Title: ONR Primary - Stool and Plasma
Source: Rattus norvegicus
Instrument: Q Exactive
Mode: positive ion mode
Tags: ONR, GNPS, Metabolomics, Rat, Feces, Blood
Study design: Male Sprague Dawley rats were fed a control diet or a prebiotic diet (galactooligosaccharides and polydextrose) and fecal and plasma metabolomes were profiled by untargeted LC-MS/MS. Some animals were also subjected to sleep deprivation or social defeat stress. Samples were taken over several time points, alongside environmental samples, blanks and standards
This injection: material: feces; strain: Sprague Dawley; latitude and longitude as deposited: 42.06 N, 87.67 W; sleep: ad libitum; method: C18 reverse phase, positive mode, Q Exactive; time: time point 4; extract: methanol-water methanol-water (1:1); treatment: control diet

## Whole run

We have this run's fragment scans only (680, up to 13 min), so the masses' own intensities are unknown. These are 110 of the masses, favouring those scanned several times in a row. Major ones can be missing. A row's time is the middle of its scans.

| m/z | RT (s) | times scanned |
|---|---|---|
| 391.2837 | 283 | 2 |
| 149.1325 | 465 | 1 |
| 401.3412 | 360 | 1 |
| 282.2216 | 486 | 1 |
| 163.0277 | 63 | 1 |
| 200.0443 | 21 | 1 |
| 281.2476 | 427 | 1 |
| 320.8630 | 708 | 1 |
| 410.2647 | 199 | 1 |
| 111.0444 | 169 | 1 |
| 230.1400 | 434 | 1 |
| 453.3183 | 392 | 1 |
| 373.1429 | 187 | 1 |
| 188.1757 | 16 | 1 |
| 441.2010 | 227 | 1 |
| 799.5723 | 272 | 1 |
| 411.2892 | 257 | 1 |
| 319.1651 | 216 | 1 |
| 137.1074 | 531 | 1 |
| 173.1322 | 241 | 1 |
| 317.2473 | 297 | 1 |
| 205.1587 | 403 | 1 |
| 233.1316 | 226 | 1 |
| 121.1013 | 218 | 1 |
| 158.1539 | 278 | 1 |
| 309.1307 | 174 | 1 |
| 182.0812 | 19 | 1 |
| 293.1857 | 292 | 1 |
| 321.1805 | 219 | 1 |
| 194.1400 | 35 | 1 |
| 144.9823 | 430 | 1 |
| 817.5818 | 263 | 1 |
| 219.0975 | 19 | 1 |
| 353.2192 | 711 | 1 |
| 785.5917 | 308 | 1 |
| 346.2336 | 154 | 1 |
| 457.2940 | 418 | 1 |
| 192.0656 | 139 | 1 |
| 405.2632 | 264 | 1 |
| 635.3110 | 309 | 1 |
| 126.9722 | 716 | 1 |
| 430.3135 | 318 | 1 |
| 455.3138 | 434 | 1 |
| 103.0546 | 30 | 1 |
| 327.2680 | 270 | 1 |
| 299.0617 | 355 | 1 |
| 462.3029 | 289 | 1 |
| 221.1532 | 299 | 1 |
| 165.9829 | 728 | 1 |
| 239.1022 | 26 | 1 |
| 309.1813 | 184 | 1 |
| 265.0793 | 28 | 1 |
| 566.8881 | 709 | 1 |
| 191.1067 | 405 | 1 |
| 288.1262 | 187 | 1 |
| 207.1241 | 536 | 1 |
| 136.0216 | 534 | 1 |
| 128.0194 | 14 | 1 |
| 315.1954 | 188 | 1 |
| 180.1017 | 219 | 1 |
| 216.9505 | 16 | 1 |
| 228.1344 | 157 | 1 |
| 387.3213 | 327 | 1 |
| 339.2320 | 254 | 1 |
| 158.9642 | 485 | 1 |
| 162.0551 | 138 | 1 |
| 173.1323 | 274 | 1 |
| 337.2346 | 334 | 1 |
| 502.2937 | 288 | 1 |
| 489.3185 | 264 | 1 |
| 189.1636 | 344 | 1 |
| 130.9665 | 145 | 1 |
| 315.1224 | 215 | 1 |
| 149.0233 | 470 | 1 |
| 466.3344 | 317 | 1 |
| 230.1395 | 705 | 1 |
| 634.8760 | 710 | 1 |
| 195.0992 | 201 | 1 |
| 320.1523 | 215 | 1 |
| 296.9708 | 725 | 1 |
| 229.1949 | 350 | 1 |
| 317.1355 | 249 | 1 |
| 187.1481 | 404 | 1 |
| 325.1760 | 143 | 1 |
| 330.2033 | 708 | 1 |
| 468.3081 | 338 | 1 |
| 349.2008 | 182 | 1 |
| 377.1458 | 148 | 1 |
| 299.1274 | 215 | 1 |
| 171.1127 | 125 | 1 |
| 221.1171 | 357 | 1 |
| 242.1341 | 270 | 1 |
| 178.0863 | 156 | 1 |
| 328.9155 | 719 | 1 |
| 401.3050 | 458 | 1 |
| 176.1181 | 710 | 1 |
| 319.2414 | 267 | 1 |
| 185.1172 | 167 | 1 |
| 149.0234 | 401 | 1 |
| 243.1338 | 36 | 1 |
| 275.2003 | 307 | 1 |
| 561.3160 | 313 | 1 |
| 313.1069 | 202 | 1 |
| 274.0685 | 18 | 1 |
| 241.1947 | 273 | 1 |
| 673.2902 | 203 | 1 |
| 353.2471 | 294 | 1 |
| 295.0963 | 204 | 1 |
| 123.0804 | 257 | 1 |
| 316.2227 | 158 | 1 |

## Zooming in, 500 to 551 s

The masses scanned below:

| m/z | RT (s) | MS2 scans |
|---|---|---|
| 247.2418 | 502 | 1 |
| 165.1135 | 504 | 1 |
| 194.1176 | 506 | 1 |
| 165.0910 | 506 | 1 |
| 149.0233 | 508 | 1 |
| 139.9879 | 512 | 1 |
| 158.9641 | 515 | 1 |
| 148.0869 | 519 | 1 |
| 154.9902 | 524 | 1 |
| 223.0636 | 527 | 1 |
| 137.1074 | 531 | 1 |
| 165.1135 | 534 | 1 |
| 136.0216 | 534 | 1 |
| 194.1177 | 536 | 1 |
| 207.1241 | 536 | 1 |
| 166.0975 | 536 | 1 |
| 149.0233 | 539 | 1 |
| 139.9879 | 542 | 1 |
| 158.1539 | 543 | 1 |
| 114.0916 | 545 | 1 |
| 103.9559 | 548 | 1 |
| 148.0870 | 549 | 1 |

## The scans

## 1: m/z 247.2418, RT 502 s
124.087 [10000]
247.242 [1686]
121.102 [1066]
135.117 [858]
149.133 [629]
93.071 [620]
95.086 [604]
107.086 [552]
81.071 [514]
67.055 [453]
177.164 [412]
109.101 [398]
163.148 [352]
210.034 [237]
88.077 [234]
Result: Assigned product ions: 135.117 C10H15+, 121.102 C9H13+. Ion formula C18H31+; adduct and structure open. Much of the strong signal is not assigned to this ion.

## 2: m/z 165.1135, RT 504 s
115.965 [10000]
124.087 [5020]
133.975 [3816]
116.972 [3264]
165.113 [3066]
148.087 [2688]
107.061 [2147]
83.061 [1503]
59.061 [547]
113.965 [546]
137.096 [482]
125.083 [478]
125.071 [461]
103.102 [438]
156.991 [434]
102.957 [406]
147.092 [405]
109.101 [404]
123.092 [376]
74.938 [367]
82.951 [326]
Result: Precursor loses NH3 to 148.087. Assigned ions: 148.087 C8H10N3+, 124.087 C6H10N3+, 107.061 C6H7N2+. Tentative composition C8H13N4+. Much of the strong signal is not assigned to this ion.

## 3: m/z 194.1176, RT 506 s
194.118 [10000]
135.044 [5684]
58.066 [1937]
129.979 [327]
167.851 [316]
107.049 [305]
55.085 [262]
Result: Precursor loses C3H9N to 135.044. Fragment formulas: 135.044 C8H7O2+, 58.066 C3H8N+. Tentatively (4-carboxyphenyl)methyl-trimethylazanium, C[N+](C)(C)Cc1ccc(C(=O)O)cc1 (C11H16NO2, [M]+). Estimated probability 0.58.
Candidates for C11H16NO2 [M]+, with the chance of each:
(4-carboxyphenyl)methyl-trimethylazanium, C[N+](C)(C)Cc1ccc(C(=O)O)cc1 58%
(3-carboxyphenyl)methyl-trimethylazanium, C[N+](C)(C)Cc1cccc(C(=O)O)c1 6%
none of these 36%

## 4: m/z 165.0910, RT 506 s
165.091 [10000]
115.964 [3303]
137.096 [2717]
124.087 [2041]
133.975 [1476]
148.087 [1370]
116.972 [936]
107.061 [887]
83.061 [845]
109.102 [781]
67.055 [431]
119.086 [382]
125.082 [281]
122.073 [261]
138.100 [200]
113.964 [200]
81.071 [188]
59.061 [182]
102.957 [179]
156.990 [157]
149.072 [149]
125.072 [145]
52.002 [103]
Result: Precursor loses CO to 137.096, CH2O2 to 119.086. Fragments: 137.096 C9H13O+, 109.102 C8H13+, 67.055 C5H7+. Tentative composition C10H13O2+.

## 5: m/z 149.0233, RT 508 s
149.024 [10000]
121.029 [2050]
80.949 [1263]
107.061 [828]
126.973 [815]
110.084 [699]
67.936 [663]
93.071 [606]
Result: Precursor loses CO to 121.029. Tentative composition C8H5O3+.

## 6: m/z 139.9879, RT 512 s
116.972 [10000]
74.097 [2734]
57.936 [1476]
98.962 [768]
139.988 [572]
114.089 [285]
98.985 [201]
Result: Reads as inorganic or metal-containing ion. Estimated probability 0.80.

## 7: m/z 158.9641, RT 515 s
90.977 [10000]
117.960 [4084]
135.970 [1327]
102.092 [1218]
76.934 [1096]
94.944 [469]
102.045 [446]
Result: Reads as salt cluster ion. Estimated probability 0.80.

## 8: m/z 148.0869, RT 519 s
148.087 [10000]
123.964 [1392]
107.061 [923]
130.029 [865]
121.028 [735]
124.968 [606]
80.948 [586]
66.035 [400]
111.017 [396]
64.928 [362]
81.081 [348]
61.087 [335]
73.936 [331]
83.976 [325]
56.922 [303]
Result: Assigned product ions: 107.061 C6H7N2+, 66.035 C4H4N+. Tentative composition C8H10N3+.

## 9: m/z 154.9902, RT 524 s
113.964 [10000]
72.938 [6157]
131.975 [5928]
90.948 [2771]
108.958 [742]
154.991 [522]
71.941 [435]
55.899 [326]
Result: Reads as inorganic or metal-containing ion. Estimated probability 0.80.

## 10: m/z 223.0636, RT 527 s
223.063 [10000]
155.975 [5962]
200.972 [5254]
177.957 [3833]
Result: Reads as metal adduct ion. Estimated probability 0.56.

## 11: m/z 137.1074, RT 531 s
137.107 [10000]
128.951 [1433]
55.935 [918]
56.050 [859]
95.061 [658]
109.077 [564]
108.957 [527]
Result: Precursor loses C2H4 to 109.077, C3H6 to 95.061. Ion formula C8H13N2+; adduct and structure open. This scan alone may not settle the call.

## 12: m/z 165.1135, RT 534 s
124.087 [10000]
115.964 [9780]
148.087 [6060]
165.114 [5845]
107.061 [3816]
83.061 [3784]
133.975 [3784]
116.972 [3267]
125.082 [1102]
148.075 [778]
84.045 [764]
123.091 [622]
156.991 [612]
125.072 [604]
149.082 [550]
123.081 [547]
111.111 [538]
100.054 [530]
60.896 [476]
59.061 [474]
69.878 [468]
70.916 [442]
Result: Precursor loses NH3 to 148.087. Assigned ions: 148.087 C8H10N3+, 124.087 C6H10N3+, 107.061 C6H7N2+. Tentative composition C8H13N4+. Estimated probability 0.88.

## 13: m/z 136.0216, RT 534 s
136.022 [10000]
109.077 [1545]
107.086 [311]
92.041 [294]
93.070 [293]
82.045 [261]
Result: Unknown.

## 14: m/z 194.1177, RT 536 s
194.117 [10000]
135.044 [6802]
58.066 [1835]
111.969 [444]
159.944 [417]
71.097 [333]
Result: Precursor loses C3H9N to 135.044. Fragments: 135.044 C8H7O2+, 58.066 C3H8N+. Tentatively (4-carboxyphenyl)methyl-trimethylazanium, C[N+](C)(C)Cc1ccc(C(=O)O)cc1 (C11H16NO2, [M]+). Estimated probability 0.58.
Candidates for C11H16NO2 [M]+, with the chance of each:
(4-carboxyphenyl)methyl-trimethylazanium, C[N+](C)(C)Cc1ccc(C(=O)O)cc1 58%
(3-carboxyphenyl)methyl-trimethylazanium, C[N+](C)(C)Cc1cccc(C(=O)O)c1 6%
none of these 36%

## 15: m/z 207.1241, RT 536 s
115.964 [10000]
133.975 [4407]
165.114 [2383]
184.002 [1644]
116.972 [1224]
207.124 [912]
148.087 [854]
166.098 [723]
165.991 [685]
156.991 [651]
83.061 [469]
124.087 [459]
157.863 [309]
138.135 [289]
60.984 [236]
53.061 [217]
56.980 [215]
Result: Precursor loses C2H2O to 165.114. Ion formula C10H15N4O+; adduct and structure open. This ion alone may not settle the call. Much of the strong signal is not assigned to this ion.

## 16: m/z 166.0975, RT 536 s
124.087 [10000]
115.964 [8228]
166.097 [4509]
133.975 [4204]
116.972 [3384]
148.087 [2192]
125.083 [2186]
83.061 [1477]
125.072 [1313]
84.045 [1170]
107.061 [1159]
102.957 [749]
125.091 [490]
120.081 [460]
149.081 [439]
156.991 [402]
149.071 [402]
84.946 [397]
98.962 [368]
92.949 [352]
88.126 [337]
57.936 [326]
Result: Precursor loses H2O to 148.087, C2H2O to 124.087. Ion formula C8H12N3O+; adduct and structure open. This scan alone may not settle the call.

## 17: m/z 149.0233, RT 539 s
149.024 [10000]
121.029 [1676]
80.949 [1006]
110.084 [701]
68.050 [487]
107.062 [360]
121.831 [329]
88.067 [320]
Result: Precursor loses CO to 121.029. Tentative composition C8H5O3+.

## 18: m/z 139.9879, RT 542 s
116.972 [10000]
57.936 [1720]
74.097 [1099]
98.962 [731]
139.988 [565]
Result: Reads as inorganic or metal-containing ion. This scan alone may not settle the call. Estimated probability 0.78.

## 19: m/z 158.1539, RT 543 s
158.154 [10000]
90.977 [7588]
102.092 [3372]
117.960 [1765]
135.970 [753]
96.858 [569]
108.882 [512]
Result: Precursor loses C4H8 to 102.092. Likely formula C9H19NO ([M+H]+, ion C9H20NO+).

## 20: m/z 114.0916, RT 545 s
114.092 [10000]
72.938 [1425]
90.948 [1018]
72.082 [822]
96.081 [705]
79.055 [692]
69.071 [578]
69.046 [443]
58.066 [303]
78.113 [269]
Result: Precursor loses H2O to 96.081, H2O + NH3 to 79.055, C2H2O to 72.082, CH3NO to 69.071. Peaks explained: 96.081 C6H10N+, 72.082 C4H10N+. Ion formula C6H12NO+; adduct and structure open.

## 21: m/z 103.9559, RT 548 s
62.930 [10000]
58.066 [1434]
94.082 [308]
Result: Reads as inorganic or metal-containing ion. This scan alone may not settle the call. Estimated probability 0.77.

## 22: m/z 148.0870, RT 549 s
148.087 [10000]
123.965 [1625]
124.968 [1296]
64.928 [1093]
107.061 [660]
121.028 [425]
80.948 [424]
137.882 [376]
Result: Tentative composition C8H10N3+.

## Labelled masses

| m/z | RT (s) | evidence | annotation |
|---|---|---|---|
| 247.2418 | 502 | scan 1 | probably C18H31+ (the spectrum may be mixed) |
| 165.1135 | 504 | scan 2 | tentatively C8H13N4+ (the spectrum may be mixed) |
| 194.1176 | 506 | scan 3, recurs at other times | tentatively (4-carboxyphenyl)methyl-trimethylazanium, C11H16NO2 [M]+, usually a lab contaminant (perhaps background, or a peak's tail) |
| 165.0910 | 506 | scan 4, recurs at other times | tentatively C10H13O2+ (perhaps background, or a peak's tail) |
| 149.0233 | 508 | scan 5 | tentatively C8H5O3+ |
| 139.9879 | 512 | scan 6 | probably an inorganic or metal-containing ion |
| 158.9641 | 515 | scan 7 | probably a salt cluster ion |
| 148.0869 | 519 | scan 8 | tentatively C8H10N3+ |
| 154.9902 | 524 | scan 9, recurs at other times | probably an inorganic or metal-containing ion (perhaps background, or a peak's tail) |
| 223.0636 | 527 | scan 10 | probably a metal adduct ion |
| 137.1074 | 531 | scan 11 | probably C8H13N2+ |
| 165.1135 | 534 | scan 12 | tentatively C8H13N4+ |
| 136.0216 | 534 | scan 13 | unlabelled |
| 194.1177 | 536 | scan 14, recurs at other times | tentatively (4-carboxyphenyl)methyl-trimethylazanium, C11H16NO2 [M]+, usually a lab contaminant (perhaps background, or a peak's tail) |
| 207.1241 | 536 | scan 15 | probably C10H15N4O+ (the spectrum may be mixed) |
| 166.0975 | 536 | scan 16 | probably C8H12N3O+ |
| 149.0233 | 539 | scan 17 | tentatively C8H5O3+ |
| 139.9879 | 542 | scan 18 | probably an inorganic or metal-containing ion |
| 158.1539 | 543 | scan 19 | probably C9H19NO [M+H]+ |
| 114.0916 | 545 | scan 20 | probably C6H12NO+ |
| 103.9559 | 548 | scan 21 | probably an inorganic or metal-containing ion |
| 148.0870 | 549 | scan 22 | tentatively C8H10N3+ |